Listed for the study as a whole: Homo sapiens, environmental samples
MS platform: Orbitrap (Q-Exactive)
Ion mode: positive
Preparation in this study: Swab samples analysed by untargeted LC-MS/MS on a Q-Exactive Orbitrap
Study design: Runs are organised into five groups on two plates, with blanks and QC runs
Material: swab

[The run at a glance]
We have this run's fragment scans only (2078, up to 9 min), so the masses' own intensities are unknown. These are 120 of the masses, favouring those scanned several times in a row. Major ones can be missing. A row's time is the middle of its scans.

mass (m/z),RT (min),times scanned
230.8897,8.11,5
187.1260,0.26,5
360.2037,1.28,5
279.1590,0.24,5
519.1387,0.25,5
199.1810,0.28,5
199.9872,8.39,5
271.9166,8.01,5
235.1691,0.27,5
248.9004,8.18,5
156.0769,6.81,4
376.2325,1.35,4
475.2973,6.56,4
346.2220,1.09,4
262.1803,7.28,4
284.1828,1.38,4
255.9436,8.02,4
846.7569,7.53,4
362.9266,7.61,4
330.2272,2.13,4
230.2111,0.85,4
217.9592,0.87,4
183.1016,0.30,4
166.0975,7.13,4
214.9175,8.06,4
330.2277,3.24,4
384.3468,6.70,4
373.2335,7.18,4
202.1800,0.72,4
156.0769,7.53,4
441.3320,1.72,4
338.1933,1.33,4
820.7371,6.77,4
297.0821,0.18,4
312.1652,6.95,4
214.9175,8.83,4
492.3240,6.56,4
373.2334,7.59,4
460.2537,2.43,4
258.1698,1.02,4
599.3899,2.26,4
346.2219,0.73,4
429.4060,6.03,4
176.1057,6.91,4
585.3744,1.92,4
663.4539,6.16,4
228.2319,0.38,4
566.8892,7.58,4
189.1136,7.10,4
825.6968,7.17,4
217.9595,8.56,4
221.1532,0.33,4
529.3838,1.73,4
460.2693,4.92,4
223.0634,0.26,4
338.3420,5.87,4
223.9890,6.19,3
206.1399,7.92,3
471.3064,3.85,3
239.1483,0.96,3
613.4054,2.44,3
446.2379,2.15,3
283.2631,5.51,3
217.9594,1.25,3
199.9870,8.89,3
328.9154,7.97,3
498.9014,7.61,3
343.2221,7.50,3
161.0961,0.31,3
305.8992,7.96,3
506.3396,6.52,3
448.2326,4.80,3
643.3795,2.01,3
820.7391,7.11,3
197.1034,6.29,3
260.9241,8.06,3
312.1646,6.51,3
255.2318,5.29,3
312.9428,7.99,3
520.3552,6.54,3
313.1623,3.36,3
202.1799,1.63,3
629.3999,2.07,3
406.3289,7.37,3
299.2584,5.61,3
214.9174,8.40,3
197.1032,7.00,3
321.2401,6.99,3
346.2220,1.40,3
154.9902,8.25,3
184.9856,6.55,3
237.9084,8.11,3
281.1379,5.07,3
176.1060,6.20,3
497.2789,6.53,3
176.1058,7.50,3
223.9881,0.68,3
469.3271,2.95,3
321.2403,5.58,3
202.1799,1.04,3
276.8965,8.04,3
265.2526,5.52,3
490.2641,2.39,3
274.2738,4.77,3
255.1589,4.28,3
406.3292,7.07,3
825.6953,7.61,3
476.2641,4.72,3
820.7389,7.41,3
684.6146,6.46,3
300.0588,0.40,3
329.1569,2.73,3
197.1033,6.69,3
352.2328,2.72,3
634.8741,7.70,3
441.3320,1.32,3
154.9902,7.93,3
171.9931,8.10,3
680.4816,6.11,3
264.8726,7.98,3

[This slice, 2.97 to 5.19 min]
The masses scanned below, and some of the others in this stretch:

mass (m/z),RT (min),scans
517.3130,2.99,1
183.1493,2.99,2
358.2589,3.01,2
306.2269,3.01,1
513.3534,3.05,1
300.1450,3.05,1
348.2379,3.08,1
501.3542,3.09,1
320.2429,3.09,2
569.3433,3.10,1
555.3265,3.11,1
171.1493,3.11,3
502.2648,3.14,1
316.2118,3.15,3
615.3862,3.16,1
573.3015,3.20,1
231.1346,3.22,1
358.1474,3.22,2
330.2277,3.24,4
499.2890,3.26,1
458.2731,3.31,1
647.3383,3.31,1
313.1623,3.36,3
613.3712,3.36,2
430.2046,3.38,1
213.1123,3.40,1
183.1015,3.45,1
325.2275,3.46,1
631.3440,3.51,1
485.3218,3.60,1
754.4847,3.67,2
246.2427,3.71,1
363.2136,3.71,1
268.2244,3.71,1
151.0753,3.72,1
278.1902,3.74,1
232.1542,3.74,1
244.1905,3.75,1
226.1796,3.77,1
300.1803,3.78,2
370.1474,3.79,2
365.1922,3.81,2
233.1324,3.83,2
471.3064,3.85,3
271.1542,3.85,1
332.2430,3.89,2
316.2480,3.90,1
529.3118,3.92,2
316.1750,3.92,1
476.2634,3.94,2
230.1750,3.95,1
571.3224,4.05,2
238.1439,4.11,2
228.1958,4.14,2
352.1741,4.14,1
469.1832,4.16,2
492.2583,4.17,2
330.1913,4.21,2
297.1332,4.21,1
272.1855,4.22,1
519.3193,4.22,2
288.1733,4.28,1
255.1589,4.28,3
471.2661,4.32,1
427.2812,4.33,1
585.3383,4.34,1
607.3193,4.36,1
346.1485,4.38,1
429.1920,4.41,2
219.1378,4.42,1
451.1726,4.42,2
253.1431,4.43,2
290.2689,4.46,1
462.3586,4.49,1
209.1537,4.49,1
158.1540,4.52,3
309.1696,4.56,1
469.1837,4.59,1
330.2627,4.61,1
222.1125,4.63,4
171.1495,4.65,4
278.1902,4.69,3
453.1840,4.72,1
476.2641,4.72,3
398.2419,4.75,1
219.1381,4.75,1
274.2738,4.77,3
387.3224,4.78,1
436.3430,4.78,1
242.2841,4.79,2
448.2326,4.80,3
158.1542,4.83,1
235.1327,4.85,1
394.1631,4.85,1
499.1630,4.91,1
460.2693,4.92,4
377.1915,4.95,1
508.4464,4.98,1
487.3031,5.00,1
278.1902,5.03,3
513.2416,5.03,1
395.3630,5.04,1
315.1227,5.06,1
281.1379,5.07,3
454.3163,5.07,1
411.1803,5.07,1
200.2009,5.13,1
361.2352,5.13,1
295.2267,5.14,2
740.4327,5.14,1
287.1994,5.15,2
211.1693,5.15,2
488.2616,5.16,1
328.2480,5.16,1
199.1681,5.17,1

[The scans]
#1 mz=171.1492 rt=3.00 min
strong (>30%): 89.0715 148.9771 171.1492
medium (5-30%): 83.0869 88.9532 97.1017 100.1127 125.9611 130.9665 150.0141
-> Best ion formula, uncertain: C9H19N2O+.

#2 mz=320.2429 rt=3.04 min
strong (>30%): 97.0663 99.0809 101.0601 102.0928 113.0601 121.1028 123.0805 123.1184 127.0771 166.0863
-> Best ion formula, uncertain: C16H34NO5+. A better scan would help confirm this. Estimated probability 0.79.
Peak formulas, by exact mass:
m/z 166.0863 C9H12NO2+
m/z 123.0805 C8H11O+
m/z 113.0601 C6H9O2+
m/z 101.0601 C5H9O2+
m/z 99.0809 C6H11O+

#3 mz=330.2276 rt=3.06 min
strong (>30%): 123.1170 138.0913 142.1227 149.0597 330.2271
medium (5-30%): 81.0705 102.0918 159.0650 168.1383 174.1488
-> Best ion formula, uncertain: C17H32NO5+. A better scan would help confirm this. Estimated probability 0.67.
Peak formulas, by exact mass:
m/z 330.2271 C17H32NO5+ (precursor)
m/z 174.1488 C9H20NO2+ (loss of C8H12O3)
m/z 168.1383 C10H18NO+ (loss of C7H14O4)
m/z 159.0650 C7H11O4+ (loss of C10H21NO)
m/z 149.0597 C9H9O2+
m/z 142.1227 C8H16NO+ (loss of C9H16O4)
m/z 138.0913 C8H12NO+ (loss of C9H20O4)
m/z 102.0918 C5H12NO+
m/z 81.0705 C6H9+

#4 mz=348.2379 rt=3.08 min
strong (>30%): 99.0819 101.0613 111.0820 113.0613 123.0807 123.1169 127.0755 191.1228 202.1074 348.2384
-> Best ion formula, uncertain: C17H34NO6+. This ion alone may not settle the call.

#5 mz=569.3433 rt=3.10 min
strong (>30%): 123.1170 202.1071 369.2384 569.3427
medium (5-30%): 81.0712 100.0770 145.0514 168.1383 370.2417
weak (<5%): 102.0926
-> Fragments with one fitting formula: 145.0514 C7H5N4+.

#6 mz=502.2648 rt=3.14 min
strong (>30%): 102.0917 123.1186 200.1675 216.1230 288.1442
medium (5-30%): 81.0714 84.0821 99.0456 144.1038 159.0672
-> Fragments with one fitting formula: 159.0672 C8H7N4+, 102.0917 C5H12NO+.

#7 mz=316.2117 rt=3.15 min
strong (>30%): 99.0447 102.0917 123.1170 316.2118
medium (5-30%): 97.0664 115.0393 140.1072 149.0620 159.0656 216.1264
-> Best ion formula, uncertain: C16H30NO5+. Estimated probability 0.79.
Peak formulas, by exact mass:
m/z 316.2118 C16H30NO5+ (precursor)
m/z 159.0656 C7H11O4+ (loss of C9H19NO)
m/z 115.0393 C5H7O3+
m/z 99.0447 C5H7O2+

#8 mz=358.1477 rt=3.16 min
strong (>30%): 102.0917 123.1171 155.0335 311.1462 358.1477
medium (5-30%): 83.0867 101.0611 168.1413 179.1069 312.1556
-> Fragments with one fitting formula: 102.0917 C5H12NO+.

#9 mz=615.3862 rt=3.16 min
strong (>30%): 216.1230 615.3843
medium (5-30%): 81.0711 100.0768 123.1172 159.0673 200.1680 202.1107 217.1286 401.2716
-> Fragments with one fitting formula: 159.0673 C8H7N4+.

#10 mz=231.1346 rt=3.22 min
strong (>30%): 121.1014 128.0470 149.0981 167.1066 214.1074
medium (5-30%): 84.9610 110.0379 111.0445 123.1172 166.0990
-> C10H19N2O4+; most likely C10H15NO4 as [M+NH4]+. No structure assigned. Estimated probability 0.93.
Peak formulas, by exact mass:
m/z 214.1074 C10H16NO4+ (loss of NH3)
m/z 121.1014 C9H13+ (loss of CH6N2O4)
m/z 111.0445 C6H7O2+ (loss of C4H12N2O2)

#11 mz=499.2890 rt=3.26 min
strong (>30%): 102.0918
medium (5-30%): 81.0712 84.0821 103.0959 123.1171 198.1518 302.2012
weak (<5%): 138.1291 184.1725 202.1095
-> Fragments with one fitting formula: 102.0918 C5H12NO+.

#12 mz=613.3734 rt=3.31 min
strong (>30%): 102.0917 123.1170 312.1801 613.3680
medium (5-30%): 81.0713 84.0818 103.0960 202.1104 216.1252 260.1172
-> Fragments with one fitting formula: 102.0917 C5H12NO+.

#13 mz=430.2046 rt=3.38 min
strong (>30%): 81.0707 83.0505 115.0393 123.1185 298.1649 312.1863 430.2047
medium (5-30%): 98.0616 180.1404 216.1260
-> Ion formula C18H33NNaO9+; adduct and structure open. This ion alone may not settle the call. Estimated probability 0.91.
Peak formulas, by exact mass:
m/z 430.2047 C18H33NNaO9+ (precursor)
m/z 298.1649 C15H24NO5+
m/z 115.0393 C5H7O3+
m/z 81.0707 C6H9+

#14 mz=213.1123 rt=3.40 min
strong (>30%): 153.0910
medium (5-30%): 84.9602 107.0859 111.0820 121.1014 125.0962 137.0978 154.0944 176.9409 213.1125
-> Ion formula C11H17O4+; adduct and structure open. May be an in-source fragment. Estimated probability 0.97.
Peak formulas, by exact mass:
m/z 213.1125 C11H17O4+ (precursor)
m/z 153.0910 C9H13O2+ (loss of C2H4O2)
m/z 125.0962 C8H13O+ (loss of C3H4O3)
m/z 121.1014 C9H13+ (loss of C2H4O4)
m/z 107.0859 C8H11+ (loss of C3H6O4)

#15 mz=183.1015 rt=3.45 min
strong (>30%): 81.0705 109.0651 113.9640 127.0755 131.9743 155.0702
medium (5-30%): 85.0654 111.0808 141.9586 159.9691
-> Ion formula C10H15O3+; adduct and structure open. Estimated probability 0.99.
Peak formulas, by exact mass:
m/z 155.0702 C8H11O3+ (loss of C2H4)
m/z 127.0755 C7H11O2+ (loss of C3H4O)
m/z 111.0808 C7H11O+ (loss of C3H4O2)
m/z 109.0651 C7H9O+ (loss of C3H6O2)
m/z 85.0654 C5H9O+ (loss of C5H6O2)
m/z 81.0705 C6H9+ (loss of C4H6O3)

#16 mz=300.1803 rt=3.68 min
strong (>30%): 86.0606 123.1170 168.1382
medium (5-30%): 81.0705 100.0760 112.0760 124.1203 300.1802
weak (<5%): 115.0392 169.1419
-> Ion formula C15H26NO5+; adduct and structure open. Estimated probability 1.00.
Peak formulas, by exact mass:
m/z 300.1802 C15H26NO5+ (precursor)
m/z 168.1382 C10H18NO+ (loss of C5H8O4)
m/z 115.0392 C5H7O3+ (loss of C10H19NO2)
m/z 112.0760 C6H10NO+ (loss of C9H16O4)
m/z 100.0760 C5H10NO+
m/z 86.0606 C4H8NO+
m/z 81.0705 C6H9+

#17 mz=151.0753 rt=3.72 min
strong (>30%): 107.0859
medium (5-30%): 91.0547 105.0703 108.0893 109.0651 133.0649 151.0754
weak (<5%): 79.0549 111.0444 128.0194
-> C9H11O2+; most likely C9H10O2 as [M+H]+. No structure assigned. Estimated probability 0.97.
Peak formulas, by exact mass:
m/z 151.0754 C9H11O2+ (precursor)
m/z 133.0649 C9H9O+ (loss of H2O)
m/z 109.0651 C7H9O+ (loss of C2H2O)
m/z 107.0859 C8H11+ (loss of CO2)
m/z 105.0703 C8H9+ (loss of CH2O2)
m/z 91.0547 C7H7+ (loss of C2H4O2)
Chance of each structure for C9H10O2 [M+H]+:
3,4-Dimethylbenzoic acid, Cc1ccc(C(=O)O)cc1C 0.23
Hydrocinnamic acid, O=C(O)CCc1ccccc1 0.09
3,5-dimethylbenzoic acid, Cc1cc(C)cc(C(=O)O)c1 0.08
2,3-dimethylbenzoic acid, Cc1cccc(C(=O)O)c1C 0.07
2,4-dimethylbenzoic acid, Cc1ccc(C(=O)O)c(C)c1 0.05
other 0.48

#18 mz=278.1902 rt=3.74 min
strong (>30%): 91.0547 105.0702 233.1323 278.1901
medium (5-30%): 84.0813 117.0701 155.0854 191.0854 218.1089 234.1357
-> Ion formula C20H24N+; adduct and structure open. Estimated probability 1.00. Likely class: Dibenzocycloheptenes.
Peak formulas, by exact mass:
m/z 278.1901 C20H24N+ (precursor)
m/z 233.1323 C18H17+ (loss of C2H7N)
m/z 218.1089 C17H14+•
m/z 191.0854 C15H11+ (loss of C5H13N)
m/z 155.0854 C12H11+ (loss of C8H13N)
m/z 117.0701 C9H9+ (loss of C11H15N)
m/z 105.0702 C8H9+ (loss of C12H15N)
m/z 91.0547 C7H7+ (loss of C13H17N)
m/z 84.0813 C5H10N+ (loss of C15H14)

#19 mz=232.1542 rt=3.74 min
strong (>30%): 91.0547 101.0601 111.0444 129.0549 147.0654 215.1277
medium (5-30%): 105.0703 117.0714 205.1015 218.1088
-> Ion formula C11H22NO4+; adduct and structure open. Estimated probability 0.98.
Peak formulas, by exact mass:
m/z 215.1277 C11H19O4+ (loss of NH3)
m/z 147.0654 C6H11O4+ (loss of C5H11N)
m/z 129.0549 C6H9O3+ (loss of C5H13NO)
m/z 111.0444 C6H7O2+
m/z 105.0703 C8H9+
m/z 101.0601 C5H9O2+ (loss of C6H13NO2)
m/z 91.0547 C7H7+

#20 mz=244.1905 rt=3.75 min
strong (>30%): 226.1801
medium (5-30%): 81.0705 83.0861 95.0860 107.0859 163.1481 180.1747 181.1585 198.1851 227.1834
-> C13H26NO3+; most likely C13H25NO3 as [M+H]+. No structure assigned. Estimated probability 0.97. Likely class: Fatty Acyls.
Peak formulas, by exact mass:
m/z 226.1801 C13H24NO2+ (loss of H2O)
m/z 198.1851 C12H24NO+ (loss of CH2O2)
m/z 181.1585 C12H21O+ (loss of CH5NO2)
m/z 180.1747 C12H22N+ (loss of CH2O2 + H2O)
m/z 163.1481 C12H19+
m/z 107.0859 C8H11+
m/z 95.0860 C7H11+ (loss of C6H15NO3)
m/z 83.0861 C6H11+ (loss of C7H15NO3)
m/z 81.0705 C6H9+ (loss of C7H17NO3)
Chance of each structure for C13H25NO3 [M+H]+:
13-amino-13-oxotridecanoic acid, NC(=O)CCCCCCCCCCCC(=O)O (in silico) 0.21
other 0.79

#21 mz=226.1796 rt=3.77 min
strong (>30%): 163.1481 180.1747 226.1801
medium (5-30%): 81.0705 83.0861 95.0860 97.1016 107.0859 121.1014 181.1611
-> Comes out with scan 20, and together they fit one molecule, C13H25NO3, as [M+H]+ there and [M+H-H2O]+ here. That would make the ion C13H24NO2+.
Peak formulas, by exact mass:
m/z 226.1801 C13H24NO2+ (precursor)
m/z 180.1747 C12H22N+ (loss of CH2O2)
m/z 163.1481 C12H19+ (loss of CH5NO2)
m/z 121.1014 C9H13+ (loss of C4H11NO2)
m/z 107.0859 C8H11+ (loss of C5H13NO2)
m/z 97.1016 C7H13+ (loss of C6H11NO2)
m/z 95.0860 C7H11+ (loss of C6H13NO2)
m/z 83.0861 C6H11+ (loss of C7H13NO2)
m/z 81.0705 C6H9+ (loss of C7H15NO2)

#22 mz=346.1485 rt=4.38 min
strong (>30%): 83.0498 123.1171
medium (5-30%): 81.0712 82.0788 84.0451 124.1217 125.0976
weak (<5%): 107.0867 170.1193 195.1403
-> Fragments with one fitting formula: 84.0451 C4H6NO+, 83.0498 C5H7O+.

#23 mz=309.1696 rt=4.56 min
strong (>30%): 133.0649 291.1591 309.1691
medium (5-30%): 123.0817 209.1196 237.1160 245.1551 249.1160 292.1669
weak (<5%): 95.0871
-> Best ion formula, uncertain: C17H25O5+. The call may need more than this one scan. Estimated probability 0.61.
Peak formulas, by exact mass:
m/z 309.1691 C17H25O5+ (precursor)
m/z 292.1669 C17H24O4+•
m/z 291.1591 C17H23O4+ (loss of H2O)
m/z 245.1551 C16H21O2+ (loss of CH2O2 + H2O)
m/z 133.0649 C9H9O+ (loss of C8H16O4)
m/z 123.0817 C8H11O+ (loss of C9H14O4)

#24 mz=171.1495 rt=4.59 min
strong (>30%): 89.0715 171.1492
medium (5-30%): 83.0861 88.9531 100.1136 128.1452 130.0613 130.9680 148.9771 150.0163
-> C9H19N2O+; most likely C9H18N2O as [M+H]+. No structure assigned.

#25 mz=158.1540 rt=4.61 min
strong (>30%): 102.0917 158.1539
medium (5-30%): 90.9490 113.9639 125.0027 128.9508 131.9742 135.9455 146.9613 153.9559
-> Best ion formula, uncertain: C9H20NO+.

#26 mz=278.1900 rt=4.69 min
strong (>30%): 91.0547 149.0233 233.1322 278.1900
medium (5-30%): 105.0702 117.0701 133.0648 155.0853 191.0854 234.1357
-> Ion formula C20H24N+; adduct and structure open. Estimated probability 1.00.
Peak formulas, by exact mass:
m/z 278.1900 C20H24N+ (precursor)
m/z 191.0854 C15H11+ (loss of C5H13N)
m/z 155.0853 C12H11+ (loss of C8H13N)
m/z 117.0701 C9H9+ (loss of C11H15N)
m/z 105.0702 C8H9+ (loss of C12H15N)
m/z 91.0547 C7H7+ (loss of C13H17N)

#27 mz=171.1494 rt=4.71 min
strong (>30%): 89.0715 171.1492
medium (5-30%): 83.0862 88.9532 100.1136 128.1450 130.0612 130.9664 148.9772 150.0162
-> C9H19N2O+; most likely C9H18N2O as [M+H]+. No structure assigned.

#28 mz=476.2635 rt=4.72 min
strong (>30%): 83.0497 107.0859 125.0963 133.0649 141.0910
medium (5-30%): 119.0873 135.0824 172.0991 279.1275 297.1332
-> Fragments with one fitting formula: 125.0963 C8H13O+, 107.0859 C8H11+, 83.0497 C5H7O+.

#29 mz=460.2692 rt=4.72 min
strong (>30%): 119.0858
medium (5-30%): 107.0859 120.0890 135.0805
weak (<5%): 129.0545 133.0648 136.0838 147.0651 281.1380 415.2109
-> Best ion formula, uncertain: C26H38NO6+. A better scan would help confirm this. Estimated probability 0.86.
Peak formulas, by exact mass:
m/z 135.0805 C9H11O+
m/z 119.0858 C9H11+
m/z 107.0859 C8H11+

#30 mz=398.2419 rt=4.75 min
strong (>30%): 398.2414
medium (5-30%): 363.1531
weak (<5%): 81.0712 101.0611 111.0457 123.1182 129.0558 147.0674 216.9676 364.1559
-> Ion formula C21H33N3NaO3+; adduct and structure open. This ion alone may not settle the call.

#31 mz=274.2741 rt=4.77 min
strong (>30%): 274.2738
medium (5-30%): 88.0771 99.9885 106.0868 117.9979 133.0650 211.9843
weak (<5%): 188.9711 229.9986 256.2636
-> Ion formula C16H36NO2+; adduct and structure open.

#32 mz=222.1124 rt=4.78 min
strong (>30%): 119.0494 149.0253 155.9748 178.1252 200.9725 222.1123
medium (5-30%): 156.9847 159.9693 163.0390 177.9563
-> Best ion formula, uncertain: C12H16NO3+.

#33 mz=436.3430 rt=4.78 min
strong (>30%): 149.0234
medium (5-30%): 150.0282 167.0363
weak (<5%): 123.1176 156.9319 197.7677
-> C26H46NO4+; most likely C26H42O4 as [M+NH4]+. No structure assigned. Estimated probability 0.84. Likely class: Benzene and substituted derivatives.
Peak formulas, by exact mass:
m/z 149.0234 C8H5O3+
Chance of each structure for C26H42O4 [M+NH4]+:
Dinonyl phthalate, CCCCCCCCCOC(=O)c1ccccc1C(=O)OCCCCCCCCC 0.10
dinonan-2-yl benzene-1,3-dicarboxylate, CCCCCCCC(C)OC(=O)c1cccc(C(=O)OC(C)CCCCCCC)c1 0.03
Di(2,6-dimethyl-4-heptyl) phthalate, CC(C)CC(CC(C)C)OC(=O)c1ccccc1C(=O)OC(CC(C)C)CC(C)C 0.03
other 0.84

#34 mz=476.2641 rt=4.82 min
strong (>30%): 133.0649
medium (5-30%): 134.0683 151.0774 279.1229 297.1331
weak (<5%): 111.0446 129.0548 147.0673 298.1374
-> Best ion formula, uncertain: C26H38NO7+. Estimated probability 0.52.
Peak formulas, by exact mass:
m/z 297.1331 C15H21O6+ (loss of C11H17NO)
m/z 279.1229 C15H19O5+ (loss of C11H19NO2)
m/z 133.0649 C9H9O+
m/z 129.0548 C6H9O3+

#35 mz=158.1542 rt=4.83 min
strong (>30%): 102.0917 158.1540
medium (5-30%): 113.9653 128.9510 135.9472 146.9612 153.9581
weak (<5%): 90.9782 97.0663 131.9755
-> C9H20NO+; most likely C9H19NO as [M+H]+. No structure assigned.

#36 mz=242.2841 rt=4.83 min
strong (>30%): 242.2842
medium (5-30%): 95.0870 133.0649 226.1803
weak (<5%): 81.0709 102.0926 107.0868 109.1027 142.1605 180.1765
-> Ion formula C16H36N+; adduct and structure open. A better scan would help confirm this.

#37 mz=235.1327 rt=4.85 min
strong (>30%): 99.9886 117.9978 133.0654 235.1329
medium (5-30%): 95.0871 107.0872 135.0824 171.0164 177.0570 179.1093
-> Best ion formula, uncertain: C14H19O3+.

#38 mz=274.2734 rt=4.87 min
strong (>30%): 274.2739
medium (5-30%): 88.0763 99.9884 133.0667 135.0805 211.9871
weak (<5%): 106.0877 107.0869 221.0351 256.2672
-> Best ion formula, uncertain: C16H36NO2+. A better scan would help confirm this.

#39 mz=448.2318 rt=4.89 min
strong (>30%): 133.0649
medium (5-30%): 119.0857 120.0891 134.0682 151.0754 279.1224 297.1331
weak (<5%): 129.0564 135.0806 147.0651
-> C24H34NO7+; most likely C24H30O7 as [M+NH4]+. No structure assigned. Estimated probability 0.77.
Peak formulas, by exact mass:
m/z 297.1331 C15H21O6+ (loss of C9H13NO)
m/z 279.1224 C15H19O5+ (loss of C9H15NO2)
m/z 151.0754 C9H11O2+
m/z 133.0649 C9H9O+
m/z 119.0857 C9H11+

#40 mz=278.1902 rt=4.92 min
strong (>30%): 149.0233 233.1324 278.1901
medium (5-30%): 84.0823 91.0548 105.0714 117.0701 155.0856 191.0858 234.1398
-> Ion formula C20H24N+; adduct and structure open. A better scan would help confirm this. Estimated probability 0.97.
Peak formulas, by exact mass:
m/z 278.1901 C20H24N+ (precursor)
m/z 233.1324 C18H17+ (loss of C2H7N)
m/z 191.0858 C15H11+ (loss of C5H13N)
m/z 155.0856 C12H11+ (loss of C8H13N)
m/z 117.0701 C9H9+ (loss of C11H15N)
m/z 91.0548 C7H7+ (loss of C13H17N)

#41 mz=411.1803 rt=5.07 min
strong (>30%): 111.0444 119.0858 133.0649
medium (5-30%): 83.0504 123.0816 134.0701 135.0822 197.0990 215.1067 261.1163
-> Best ion formula, uncertain: C24H27O6+. This ion alone may not settle the call. Estimated probability 0.59.
Peak formulas, by exact mass:
m/z 215.1067 C14H15O2+ (loss of C10H12O4)
m/z 133.0649 C9H9O+
m/z 123.0816 C8H11O+
m/z 119.0858 C9H11+
m/z 111.0444 C6H7O2+
m/z 83.0504 C5H7O+

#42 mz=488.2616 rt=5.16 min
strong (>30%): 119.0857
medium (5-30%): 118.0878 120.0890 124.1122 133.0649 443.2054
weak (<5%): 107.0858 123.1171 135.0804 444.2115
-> Fragments with one fitting formula: 124.1122 C8H14N+, 119.0857 C9H11+. Formula candidates: C25H39NNaO7+ 0.41.

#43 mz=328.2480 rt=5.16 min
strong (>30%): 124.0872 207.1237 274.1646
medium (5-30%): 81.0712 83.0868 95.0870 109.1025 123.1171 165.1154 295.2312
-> Best ion formula, uncertain: C18H34NO4+. This ion alone may not settle the call. Some main peaks are unassigned, so the spectrum may be mixed.

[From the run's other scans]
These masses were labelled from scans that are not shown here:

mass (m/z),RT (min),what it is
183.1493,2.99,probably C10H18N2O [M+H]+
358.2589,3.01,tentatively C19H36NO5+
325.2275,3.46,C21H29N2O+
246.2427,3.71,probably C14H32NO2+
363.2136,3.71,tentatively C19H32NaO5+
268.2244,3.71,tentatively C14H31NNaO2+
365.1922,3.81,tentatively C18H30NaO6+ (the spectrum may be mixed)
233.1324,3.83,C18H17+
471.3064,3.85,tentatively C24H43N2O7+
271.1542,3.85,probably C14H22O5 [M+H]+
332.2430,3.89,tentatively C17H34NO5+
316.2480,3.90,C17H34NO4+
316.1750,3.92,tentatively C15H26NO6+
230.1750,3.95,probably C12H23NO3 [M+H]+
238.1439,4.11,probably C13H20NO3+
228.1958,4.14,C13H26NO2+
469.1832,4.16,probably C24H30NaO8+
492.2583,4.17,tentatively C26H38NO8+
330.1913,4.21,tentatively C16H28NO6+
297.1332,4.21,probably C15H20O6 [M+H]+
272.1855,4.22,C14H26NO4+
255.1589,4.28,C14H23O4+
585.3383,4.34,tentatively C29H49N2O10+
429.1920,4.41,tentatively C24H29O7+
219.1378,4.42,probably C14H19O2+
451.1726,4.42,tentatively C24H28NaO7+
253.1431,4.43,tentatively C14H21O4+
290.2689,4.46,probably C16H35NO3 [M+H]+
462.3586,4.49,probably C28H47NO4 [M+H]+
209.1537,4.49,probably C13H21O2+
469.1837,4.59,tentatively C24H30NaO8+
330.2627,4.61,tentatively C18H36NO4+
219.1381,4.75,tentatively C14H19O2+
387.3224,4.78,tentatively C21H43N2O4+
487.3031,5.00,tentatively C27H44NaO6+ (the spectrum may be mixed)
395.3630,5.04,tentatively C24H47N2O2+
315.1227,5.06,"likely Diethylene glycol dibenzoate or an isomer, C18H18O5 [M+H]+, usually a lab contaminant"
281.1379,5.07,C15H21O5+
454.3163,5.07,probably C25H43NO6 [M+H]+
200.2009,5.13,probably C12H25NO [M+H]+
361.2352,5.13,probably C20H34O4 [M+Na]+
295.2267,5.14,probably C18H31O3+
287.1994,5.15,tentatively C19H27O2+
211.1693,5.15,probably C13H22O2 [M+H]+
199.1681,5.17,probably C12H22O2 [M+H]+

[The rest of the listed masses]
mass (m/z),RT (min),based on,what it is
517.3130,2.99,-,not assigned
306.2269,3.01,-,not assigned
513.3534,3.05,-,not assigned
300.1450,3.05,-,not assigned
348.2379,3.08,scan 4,tentatively C17H34NO6+
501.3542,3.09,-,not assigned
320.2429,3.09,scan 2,tentatively C16H34NO5+
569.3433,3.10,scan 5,not assigned
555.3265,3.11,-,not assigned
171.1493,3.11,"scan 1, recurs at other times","tentatively C9H19N2O+ (perhaps background, or a peak's tail)"
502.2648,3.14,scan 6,not assigned
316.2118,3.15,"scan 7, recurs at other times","tentatively C16H30NO5+ (perhaps background, or a peak's tail)"
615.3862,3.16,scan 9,not assigned
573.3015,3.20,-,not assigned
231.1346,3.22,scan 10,probably C10H15NO4 [M+NH4]+
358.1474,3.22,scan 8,not assigned
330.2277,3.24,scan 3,tentatively C17H32NO5+
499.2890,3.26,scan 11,not assigned
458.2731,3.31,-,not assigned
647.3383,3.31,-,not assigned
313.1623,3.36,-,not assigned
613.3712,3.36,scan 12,not assigned
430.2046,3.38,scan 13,probably C18H33NNaO9+
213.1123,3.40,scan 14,probably C11H17O4+
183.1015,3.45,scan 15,C10H15O3+
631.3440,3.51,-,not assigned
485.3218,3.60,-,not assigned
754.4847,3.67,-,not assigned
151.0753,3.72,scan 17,probably C9H10O2 [M+H]+
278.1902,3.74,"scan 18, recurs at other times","C20H24N+ (perhaps background, or a peak's tail)"
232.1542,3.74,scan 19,C11H22NO4+
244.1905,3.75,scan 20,probably C13H25NO3 [M+H]+
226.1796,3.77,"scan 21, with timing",probably [M+H-H2O]+ of the molecule that gives 244.1905 (C13H25NO3)
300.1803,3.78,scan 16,C15H26NO5+
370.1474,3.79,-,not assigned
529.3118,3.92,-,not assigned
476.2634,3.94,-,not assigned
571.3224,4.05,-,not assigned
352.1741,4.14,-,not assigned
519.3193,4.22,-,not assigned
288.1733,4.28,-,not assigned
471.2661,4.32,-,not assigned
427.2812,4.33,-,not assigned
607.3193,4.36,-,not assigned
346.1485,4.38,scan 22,not assigned
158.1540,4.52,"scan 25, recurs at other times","tentatively C9H20NO+ (perhaps background, or a peak's tail)"
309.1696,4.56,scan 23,tentatively C17H25O5+
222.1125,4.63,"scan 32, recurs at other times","tentatively C12H16NO3+ (perhaps background, or a peak's tail)"
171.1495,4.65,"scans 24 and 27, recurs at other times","probably C9H18N2O [M+H]+ (perhaps background, or a peak's tail)"
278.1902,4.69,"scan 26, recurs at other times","C20H24N+ (perhaps background, or a peak's tail)"
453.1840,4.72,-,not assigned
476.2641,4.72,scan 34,tentatively C26H38NO7+
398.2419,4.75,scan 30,probably C21H33N3NaO3+
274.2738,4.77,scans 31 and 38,probably C16H36NO2+
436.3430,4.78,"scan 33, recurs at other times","probably C26H42O4 [M+NH4]+ (perhaps background, or a peak's tail)"
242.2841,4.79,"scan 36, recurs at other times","probably C16H36N+ (perhaps background, or a peak's tail)"
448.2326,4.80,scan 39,probably C24H30O7 [M+NH4]+
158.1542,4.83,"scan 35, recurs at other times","probably C9H19NO [M+H]+ (perhaps background, or a peak's tail)"
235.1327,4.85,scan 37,tentatively C14H19O3+
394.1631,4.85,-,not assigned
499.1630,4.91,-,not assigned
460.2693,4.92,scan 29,tentatively C26H38NO6+
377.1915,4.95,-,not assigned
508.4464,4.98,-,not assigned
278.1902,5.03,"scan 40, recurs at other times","probably C20H24N+ (perhaps background, or a peak's tail)"
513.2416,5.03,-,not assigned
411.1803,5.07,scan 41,tentatively C24H27O6+
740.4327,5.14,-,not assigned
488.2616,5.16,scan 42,not assigned
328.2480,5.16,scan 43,tentatively C18H34NO4+ (the spectrum may be mixed)

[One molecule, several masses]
- At 3.75 min, 2 masses probably come from one molecule, C13H25NO3: 244.1905 [M+H]+ and 226.1796 [M+H-H2O]+.